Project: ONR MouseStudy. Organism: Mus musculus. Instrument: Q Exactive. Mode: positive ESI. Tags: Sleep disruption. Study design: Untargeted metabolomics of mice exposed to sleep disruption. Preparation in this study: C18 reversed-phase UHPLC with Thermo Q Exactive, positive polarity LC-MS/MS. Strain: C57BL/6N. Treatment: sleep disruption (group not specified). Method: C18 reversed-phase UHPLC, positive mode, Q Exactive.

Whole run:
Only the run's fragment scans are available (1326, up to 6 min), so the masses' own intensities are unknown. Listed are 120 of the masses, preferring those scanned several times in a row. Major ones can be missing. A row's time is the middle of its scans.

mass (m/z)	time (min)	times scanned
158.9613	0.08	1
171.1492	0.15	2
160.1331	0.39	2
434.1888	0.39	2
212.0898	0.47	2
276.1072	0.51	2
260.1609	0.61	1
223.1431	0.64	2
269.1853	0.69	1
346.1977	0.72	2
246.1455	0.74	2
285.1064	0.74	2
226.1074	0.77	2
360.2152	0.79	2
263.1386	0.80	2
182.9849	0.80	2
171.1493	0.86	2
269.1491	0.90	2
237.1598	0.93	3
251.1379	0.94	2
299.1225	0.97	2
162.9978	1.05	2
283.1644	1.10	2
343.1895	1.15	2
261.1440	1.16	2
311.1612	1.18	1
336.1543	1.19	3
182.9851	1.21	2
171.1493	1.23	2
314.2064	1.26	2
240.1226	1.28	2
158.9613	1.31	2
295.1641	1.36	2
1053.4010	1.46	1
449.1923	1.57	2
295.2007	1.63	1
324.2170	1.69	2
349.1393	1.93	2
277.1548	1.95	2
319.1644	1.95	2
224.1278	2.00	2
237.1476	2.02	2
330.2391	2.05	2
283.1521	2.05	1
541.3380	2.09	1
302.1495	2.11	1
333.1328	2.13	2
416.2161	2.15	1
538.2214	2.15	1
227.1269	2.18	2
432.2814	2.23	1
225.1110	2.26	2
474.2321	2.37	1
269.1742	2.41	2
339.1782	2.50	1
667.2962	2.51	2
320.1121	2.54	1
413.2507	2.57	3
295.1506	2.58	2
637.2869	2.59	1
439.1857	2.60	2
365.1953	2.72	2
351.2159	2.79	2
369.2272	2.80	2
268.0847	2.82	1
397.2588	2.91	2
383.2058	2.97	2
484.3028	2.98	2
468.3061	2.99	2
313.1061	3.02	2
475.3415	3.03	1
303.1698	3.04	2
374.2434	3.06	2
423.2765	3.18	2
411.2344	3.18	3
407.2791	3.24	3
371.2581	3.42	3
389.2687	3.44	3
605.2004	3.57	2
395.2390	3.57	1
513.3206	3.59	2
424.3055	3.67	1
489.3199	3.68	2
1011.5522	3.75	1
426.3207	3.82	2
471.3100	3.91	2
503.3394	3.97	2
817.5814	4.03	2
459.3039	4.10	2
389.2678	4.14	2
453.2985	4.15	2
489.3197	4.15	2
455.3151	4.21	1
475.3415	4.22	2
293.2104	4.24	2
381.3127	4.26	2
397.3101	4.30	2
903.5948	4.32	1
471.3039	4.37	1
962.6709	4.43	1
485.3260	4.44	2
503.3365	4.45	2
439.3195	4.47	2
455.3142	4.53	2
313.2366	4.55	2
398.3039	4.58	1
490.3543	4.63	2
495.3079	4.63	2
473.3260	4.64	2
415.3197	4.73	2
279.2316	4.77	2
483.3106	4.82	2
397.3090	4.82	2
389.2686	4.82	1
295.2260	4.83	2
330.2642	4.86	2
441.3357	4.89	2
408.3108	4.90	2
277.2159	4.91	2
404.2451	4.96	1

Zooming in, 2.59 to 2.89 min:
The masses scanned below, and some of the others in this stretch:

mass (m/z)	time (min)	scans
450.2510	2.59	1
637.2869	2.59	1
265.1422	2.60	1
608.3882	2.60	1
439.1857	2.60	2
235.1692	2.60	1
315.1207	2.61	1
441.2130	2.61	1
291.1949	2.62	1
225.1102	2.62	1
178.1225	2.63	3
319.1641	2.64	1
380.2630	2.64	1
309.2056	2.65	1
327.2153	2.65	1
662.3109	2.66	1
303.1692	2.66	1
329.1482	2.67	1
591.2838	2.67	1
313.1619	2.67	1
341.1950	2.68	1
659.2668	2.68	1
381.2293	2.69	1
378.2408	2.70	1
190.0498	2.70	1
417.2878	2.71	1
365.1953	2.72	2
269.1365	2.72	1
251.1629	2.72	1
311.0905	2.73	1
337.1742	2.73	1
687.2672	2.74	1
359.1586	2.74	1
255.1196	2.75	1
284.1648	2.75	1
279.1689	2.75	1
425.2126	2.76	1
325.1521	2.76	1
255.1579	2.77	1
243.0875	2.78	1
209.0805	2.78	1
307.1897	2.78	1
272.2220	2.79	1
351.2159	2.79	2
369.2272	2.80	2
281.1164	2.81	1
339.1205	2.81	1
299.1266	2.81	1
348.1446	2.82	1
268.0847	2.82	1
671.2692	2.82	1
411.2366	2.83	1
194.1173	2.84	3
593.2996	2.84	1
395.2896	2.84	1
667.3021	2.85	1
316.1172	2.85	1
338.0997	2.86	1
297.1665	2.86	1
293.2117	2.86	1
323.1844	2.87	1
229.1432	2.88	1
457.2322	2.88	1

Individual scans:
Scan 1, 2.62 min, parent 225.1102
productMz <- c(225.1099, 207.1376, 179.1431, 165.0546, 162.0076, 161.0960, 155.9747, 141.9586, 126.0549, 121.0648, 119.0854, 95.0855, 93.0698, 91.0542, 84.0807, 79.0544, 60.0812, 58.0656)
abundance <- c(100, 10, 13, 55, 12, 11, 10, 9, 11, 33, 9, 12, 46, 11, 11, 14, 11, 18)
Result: Low-mass fragments fit 121.0648 C8H9O+, 95.0855 C7H11+, 93.0698 C7H9+, 91.0542 C7H7+, 58.0656 C3H8N+.

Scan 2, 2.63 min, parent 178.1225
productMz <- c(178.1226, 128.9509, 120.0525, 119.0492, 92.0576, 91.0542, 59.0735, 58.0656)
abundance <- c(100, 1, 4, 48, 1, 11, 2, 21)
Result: Assigned product ions: 119.0492 C8H7O+, 91.0542 C7H7+, 58.0656 C3H8N+. Ion formula C11H16NO+; adduct and structure open. (p = 1.00).
Chance of each structure for C11H16NO [M]+: (3-formylphenyl)methyl-trimethylazanium, C[N+](C)(C)Cc1cccc(C=O)c1, p=18%; (2-formylphenyl)methyl-trimethylazanium, C[N+](C)(C)Cc1ccccc1C=O, p=18%; trimethyl(phenacyl)azanium, C[N+](C)(C)CC(=O)c1ccccc1, p=16%; (4-formylphenyl)methyl-trimethylazanium, C[N+](C)(C)Cc1ccc(C=O)cc1, p=4%; none of these, p=44%

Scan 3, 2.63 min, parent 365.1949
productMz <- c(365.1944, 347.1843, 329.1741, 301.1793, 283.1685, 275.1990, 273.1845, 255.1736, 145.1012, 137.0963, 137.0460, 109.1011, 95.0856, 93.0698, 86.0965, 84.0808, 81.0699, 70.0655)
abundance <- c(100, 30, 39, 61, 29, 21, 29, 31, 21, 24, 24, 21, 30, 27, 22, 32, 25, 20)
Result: Mass differences fit H2O to 347.1843, 2 H2O to 329.1741, CH2O2 + H2O to 301.1793. Low-mass fragments fit 137.0963 C9H13O+, 95.0856 C7H11+, 93.0698 C7H9+, 84.0808 C5H10N+, 81.0699 C6H9+.

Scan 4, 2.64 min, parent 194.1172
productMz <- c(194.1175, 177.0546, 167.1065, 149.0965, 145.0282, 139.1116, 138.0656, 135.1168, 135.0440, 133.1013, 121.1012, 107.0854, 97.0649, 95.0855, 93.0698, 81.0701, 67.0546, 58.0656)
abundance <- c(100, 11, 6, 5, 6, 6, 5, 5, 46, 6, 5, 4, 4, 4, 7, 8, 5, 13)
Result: Fragments: 135.0440 C8H7O2+, 58.0656 C3H8N+. Ion formula C11H16NO2+; adduct and structure open. (p = 0.91)

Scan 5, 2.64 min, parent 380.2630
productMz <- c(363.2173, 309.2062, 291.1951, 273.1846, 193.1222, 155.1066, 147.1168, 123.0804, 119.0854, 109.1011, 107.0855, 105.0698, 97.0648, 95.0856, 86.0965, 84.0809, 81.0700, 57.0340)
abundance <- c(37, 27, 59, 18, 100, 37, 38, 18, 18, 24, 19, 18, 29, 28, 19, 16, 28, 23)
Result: Ion formula probably C18H38NO7+. A better scan would help confirm this. (p = 0.70)

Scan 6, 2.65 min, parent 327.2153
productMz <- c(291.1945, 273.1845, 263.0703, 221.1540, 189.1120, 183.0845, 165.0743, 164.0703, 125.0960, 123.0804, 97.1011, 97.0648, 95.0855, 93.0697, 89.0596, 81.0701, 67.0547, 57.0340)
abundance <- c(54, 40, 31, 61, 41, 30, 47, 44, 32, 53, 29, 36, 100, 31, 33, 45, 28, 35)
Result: Mass differences fit 2 H2O to 291.1945, 3 H2O to 273.1845. Low-mass fragments fit 123.0804 C8H11O+, 97.0648 C6H9O+, 95.0855 C7H11+, 81.0701 C6H9+, 57.0340 C3H5O+.

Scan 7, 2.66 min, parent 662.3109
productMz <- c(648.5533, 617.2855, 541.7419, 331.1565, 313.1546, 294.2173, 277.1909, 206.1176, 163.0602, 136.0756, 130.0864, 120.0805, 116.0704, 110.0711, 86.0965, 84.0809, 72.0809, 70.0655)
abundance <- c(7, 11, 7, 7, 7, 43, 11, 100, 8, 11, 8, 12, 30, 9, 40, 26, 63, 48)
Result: Low-mass fragments fit 116.0704 C5H10NO2+, 86.0965 C5H12N+, 84.0809 C5H10N+, 72.0809 C4H10N+, 70.0655 C4H8N+.

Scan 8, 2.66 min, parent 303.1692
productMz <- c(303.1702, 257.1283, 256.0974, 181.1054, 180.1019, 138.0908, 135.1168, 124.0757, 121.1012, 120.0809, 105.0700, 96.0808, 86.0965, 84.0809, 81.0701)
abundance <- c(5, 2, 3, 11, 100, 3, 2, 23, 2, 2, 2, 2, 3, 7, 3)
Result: Ion formula probably C17H23N2O3+. (p = 0.53)

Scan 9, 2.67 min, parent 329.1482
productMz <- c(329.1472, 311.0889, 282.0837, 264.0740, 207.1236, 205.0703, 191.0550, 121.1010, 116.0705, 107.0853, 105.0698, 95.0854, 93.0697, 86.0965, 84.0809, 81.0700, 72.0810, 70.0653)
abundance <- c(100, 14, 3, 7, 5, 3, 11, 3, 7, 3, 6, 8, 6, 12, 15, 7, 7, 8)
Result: Low-mass fragments fit 95.0854 C7H11+, 86.0965 C5H12N+, 84.0809 C5H10N+, 81.0700 C6H9+, 70.0653 C4H8N+.

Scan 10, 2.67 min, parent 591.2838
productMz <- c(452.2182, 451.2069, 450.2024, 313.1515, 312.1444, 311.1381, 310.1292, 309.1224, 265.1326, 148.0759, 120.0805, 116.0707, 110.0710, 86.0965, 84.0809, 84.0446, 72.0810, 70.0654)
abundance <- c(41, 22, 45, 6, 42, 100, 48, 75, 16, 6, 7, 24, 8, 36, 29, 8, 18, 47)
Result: Low-mass fragments fit 116.0707 C5H10NO2+, 86.0965 C5H12N+, 84.0809 C5H10N+, 72.0810 C4H10N+, 70.0654 C4H8N+.

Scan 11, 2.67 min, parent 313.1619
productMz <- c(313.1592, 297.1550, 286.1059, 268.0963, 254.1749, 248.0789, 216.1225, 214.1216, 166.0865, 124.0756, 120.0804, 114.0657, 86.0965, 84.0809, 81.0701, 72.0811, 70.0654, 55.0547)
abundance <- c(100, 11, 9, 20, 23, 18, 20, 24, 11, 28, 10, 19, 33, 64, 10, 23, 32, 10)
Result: Low-mass fragments fit 124.0756 C7H10NO+, 86.0965 C5H12N+, 84.0809 C5H10N+, 72.0811 C4H10N+, 70.0654 C4H8N+.

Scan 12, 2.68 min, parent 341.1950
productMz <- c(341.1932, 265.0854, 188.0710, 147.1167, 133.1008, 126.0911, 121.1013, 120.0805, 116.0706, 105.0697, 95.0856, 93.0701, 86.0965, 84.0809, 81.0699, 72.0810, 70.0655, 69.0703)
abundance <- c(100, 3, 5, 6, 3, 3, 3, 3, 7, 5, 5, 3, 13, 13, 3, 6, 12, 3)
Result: Low-mass fragments fit 116.0706 C5H10NO2+, 86.0965 C5H12N+, 84.0809 C5H10N+, 72.0810 C4H10N+, 70.0655 C4H8N+.

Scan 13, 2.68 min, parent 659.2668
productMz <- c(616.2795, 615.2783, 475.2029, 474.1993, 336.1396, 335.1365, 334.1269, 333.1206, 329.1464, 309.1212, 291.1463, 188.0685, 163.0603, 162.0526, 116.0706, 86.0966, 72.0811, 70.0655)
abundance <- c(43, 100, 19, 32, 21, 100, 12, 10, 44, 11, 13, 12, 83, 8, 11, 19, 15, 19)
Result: Mass differences fit CO2 to 615.2783. Ion formula probably C33H40N4NaO9+. (p = 0.74)

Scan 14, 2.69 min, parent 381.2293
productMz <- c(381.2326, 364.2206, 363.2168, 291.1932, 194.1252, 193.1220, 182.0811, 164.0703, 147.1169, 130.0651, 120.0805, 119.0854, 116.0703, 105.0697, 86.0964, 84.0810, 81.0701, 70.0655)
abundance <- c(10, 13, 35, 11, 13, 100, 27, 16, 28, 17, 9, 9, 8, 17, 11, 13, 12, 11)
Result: Low-mass fragments fit 147.1169 C11H15+, 130.0651 C9H8N+, 105.0697 C8H9+, 84.0810 C5H10N+, 81.0701 C6H9+.

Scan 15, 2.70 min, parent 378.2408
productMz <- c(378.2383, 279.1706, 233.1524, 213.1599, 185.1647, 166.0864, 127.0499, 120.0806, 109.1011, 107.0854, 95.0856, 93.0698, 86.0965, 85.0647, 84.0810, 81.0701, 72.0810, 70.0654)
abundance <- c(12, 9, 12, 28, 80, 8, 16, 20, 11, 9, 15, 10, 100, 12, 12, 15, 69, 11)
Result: Tentatively Val-Ile-Phe, CCC(C)C(NC(=O)C(N)C(C)C)C(=O)NC(Cc1ccccc1)C(=O)O or a related isomer (C20H31N3O4, [M+H]+). (p = 0.52) Likely class: Polypeptides.

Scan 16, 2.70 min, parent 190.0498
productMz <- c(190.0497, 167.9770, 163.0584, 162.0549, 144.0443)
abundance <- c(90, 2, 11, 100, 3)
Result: Mass differences fit CO to 162.0549. [M+H]+ of C10H7NO3, probably Kynurenic acid, O=C(O)c1cc(=O)c2ccccc2[nH]1. (p = 0.79).
Chance of each structure for C10H7NO3 [M+H]+: Kynurenic acid, O=C(O)c1cc(=O)c2ccccc2[nH]1, p=79%; 8-hydroxy-2-quinolinecarboxylic acid, O=C(O)c1ccc2cccc(O)c2n1, p=5%; none of these, p=16%

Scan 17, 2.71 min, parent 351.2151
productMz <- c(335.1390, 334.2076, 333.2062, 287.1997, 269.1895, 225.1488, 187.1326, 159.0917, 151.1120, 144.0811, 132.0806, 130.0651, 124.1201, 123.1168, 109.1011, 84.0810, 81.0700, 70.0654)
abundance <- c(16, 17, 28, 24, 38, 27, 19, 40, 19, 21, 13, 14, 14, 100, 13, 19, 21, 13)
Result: Mass differences fit CH2O2 + H2O to 287.1997. Low-mass fragments fit 159.0917 C10H11N2+, 151.1120 C10H15O+, 144.0811 C10H10N+, 123.1168 C9H15+, 81.0700 C6H9+.

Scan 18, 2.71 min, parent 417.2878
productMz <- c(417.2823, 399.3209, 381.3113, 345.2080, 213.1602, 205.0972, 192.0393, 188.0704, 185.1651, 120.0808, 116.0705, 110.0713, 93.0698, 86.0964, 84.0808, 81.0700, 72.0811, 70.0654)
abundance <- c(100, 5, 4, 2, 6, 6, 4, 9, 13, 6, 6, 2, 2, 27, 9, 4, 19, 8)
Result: Mass differences fit HCl to 381.3113. Low-mass fragments fit 120.0808 C8H10N+, 86.0964 C5H12N+, 84.0808 C5H10N+, 72.0811 C4H10N+, 70.0654 C4H8N+. Candidate ion formulas, none certain: C21H42N2O4P+, score 0.26.

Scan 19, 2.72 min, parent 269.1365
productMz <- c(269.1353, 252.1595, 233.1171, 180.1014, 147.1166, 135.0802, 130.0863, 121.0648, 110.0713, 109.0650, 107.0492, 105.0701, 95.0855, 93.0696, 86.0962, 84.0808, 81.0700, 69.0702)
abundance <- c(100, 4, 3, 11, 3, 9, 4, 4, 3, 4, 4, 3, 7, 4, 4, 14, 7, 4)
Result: Low-mass fragments fit 95.0855 C7H11+, 86.0962 C5H12N+, 84.0808 C5H10N+, 81.0700 C6H9+, 69.0702 C5H9+.

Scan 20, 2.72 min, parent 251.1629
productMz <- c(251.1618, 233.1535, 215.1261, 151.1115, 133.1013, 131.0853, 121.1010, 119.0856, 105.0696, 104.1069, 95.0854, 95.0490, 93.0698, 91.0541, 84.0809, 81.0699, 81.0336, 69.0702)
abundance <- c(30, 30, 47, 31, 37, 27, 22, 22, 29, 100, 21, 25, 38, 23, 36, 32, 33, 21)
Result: Mass differences fit H2O to 233.1535. Low-mass fragments fit 133.1013 C10H13+, 104.1069 C5H14NO+, 93.0698 C7H9+, 84.0809 C5H10N+, 81.0336 C5H5O+.

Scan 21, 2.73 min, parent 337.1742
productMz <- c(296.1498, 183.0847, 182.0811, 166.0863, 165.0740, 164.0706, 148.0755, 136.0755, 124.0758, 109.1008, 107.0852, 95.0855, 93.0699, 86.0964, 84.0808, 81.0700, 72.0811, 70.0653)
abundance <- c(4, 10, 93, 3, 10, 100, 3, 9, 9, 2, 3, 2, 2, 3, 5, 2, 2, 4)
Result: Ion formula probably C17H25N2O5+. A better scan would help confirm this. (p = 0.67)

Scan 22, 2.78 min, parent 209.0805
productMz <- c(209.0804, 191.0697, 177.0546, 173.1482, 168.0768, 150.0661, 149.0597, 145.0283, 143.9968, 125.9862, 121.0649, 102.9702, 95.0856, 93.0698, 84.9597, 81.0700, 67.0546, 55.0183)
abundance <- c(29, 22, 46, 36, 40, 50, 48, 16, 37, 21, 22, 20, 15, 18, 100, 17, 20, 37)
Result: Mass differences fit H2O to 191.0697, CH4O to 177.0546, C2H4O2 to 149.0597. Fragments: 177.0546 C10H9O3+, 149.0597 C9H9O2+, 55.0183 C3H3O+. Ion formula C11H13O4+; adduct and structure open.

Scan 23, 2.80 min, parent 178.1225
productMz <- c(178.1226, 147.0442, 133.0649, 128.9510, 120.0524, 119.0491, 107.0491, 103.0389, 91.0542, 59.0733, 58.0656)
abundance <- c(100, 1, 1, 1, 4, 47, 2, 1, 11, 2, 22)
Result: Assigned product ions: 119.0491 C8H7O+, 91.0542 C7H7+, 58.0656 C3H8N+. Ion formula C11H16NO+; adduct and structure open. (p = 1.00). Likely class: Benzene and substituted derivatives.
Chance of each structure for C11H16NO [M]+: (3-formylphenyl)methyl-trimethylazanium, C[N+](C)(C)Cc1cccc(C=O)c1, p=34%; (2-formylphenyl)methyl-trimethylazanium, C[N+](C)(C)Cc1ccccc1C=O, p=27%; trimethyl(phenacyl)azanium, C[N+](C)(C)CC(=O)c1ccccc1, p=16%; (4-formylphenyl)methyl-trimethylazanium, C[N+](C)(C)Cc1ccc(C=O)cc1, p=4%; none of these, p=19%

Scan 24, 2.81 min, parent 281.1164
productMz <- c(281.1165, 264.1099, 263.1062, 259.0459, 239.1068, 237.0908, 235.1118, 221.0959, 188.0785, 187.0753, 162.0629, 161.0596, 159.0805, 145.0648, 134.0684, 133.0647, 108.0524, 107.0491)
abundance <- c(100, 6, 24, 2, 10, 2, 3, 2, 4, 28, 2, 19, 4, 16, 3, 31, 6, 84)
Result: Mass differences fit H2O to 263.1062, C2H2O to 239.1068. Ion formula C18H17O3+; adduct and structure open. (p = 1.00).
Chance of each structure: Enterolactone, O=C1OCC(Cc2cccc(O)c2)C1Cc1cccc(O)c1 as [M+H-H2O]+, p=24%; O=CC(=Cc1ccc(O)cc1)CC=Cc1ccc(O)cc1 as [M+H]+, p=9%; none of these, p=67%

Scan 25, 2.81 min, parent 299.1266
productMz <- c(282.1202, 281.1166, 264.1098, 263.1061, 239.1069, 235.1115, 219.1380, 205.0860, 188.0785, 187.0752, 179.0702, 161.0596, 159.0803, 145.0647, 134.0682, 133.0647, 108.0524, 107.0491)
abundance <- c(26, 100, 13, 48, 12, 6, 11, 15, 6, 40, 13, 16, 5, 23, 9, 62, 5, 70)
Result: C18H18O4, [M+H]+: Enterolactone or an isomer (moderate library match). c1ccc(CC2C(=O)OCC2Cc2cccc(O)c2)cc1O

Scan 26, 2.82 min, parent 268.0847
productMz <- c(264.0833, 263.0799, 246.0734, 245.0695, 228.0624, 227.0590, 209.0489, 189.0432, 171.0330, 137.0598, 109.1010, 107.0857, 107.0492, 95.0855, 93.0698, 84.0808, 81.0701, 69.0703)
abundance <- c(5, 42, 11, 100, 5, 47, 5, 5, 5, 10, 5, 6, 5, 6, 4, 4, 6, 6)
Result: Low-mass fragments fit 109.1010 C8H13+, 107.0857 C8H11+, 95.0855 C7H11+, 81.0701 C6H9+, 69.0703 C5H9+.

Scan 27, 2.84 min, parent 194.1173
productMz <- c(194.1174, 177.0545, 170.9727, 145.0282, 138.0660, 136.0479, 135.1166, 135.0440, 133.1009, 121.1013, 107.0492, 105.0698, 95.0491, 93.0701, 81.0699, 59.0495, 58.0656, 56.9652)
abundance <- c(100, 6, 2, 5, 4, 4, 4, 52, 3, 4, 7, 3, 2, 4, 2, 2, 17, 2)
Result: Ion formula C11H16NO2+; adduct and structure open. (p = 1.00).
Chance of each structure for C11H16NO2 [M]+: (4-carboxyphenyl)methyl-trimethylazanium, C[N+](C)(C)Cc1ccc(C(=O)O)cc1, p=15%; none of these, p=85%

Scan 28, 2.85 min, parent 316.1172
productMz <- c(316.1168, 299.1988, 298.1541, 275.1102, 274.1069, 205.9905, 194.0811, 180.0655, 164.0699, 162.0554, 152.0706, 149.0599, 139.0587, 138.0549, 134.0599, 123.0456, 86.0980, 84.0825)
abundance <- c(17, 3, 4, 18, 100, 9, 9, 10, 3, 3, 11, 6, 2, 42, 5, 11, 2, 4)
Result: Mass differences fit C2H2O to 274.1069. Fragments: 274.1069 C15H16NO4+, 138.0549 C7H8NO2+. Ion C17H18NO5+, likely [M+H]+ of C17H17NO5; structure open. (p = 0.78)

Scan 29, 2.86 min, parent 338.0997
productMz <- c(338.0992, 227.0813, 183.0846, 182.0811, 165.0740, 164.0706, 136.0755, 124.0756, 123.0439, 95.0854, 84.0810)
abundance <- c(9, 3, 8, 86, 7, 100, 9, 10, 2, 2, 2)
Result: Elutes with scan 28, and the two masses fit one molecule, C17H17NO5, as [M+H]+ there and [M+Na]+ here. That would make the ion C17H17NNaO5+.

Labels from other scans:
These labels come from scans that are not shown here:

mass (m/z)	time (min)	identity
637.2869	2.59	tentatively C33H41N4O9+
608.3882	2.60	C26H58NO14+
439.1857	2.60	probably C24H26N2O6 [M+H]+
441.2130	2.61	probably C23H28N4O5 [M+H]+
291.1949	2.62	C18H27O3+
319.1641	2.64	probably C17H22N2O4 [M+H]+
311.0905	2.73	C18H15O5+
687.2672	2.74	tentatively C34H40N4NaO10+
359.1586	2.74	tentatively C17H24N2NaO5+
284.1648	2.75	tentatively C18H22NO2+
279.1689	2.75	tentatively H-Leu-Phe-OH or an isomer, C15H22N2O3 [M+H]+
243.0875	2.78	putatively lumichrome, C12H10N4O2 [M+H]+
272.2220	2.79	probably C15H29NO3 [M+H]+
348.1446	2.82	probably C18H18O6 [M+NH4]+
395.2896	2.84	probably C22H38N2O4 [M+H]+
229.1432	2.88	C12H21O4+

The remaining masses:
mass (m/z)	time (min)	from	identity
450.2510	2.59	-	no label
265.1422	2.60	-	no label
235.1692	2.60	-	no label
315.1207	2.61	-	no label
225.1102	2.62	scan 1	no label
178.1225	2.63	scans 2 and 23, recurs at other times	C11H16NO+ (perhaps background, or a peak's tail)
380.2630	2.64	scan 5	tentatively C18H38NO7+
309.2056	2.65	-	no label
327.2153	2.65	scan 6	no label
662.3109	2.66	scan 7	no label
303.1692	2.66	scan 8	tentatively C17H23N2O3+
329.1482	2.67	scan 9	no label
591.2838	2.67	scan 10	no label
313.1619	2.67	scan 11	no label
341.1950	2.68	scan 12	no label
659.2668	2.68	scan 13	tentatively C33H40N4NaO9+
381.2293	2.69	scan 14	no label
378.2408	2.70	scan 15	tentatively Val-Ile-Phe or an isomer, C20H31N3O4 [M+H]+
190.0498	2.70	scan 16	likely Kynurenic acid, C10H7NO3 [M+H]+
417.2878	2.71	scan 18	no label
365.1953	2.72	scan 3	no label
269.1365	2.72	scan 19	no label
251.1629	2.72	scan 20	no label
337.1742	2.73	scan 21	tentatively C17H25N2O5+
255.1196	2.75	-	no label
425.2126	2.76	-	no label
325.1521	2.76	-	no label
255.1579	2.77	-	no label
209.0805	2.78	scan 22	probably C11H13O4+
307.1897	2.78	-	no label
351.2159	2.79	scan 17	no label
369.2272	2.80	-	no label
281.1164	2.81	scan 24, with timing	probably [M+H-H2O]+ of the molecule that gives 299.1266 (tentatively Enterolactone or an isomer)
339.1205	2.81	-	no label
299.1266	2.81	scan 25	tentatively Enterolactone or an isomer, C18H18O4 [M+H]+
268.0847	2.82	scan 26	no label
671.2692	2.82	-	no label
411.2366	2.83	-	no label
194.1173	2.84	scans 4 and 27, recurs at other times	C11H16NO2+ (perhaps background, or a peak's tail)
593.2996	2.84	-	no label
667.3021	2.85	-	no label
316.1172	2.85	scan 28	probably C17H17NO5 [M+H]+
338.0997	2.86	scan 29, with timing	probably [M+Na]+ of the molecule that gives 316.1172 (C17H17NO5)
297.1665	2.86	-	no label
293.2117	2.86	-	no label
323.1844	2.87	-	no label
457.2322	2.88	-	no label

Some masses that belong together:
- At 2.81 min, 2 masses probably come from one molecule, tentatively Enterolactone or an isomer (C18H18O4): 299.1266 [M+H]+ and 281.1164 [M+H-H2O]+.
- At 2.85 min, 2 masses probably come from one molecule, C17H17NO5: 316.1172 [M+H]+ and 338.0997 [M+Na]+.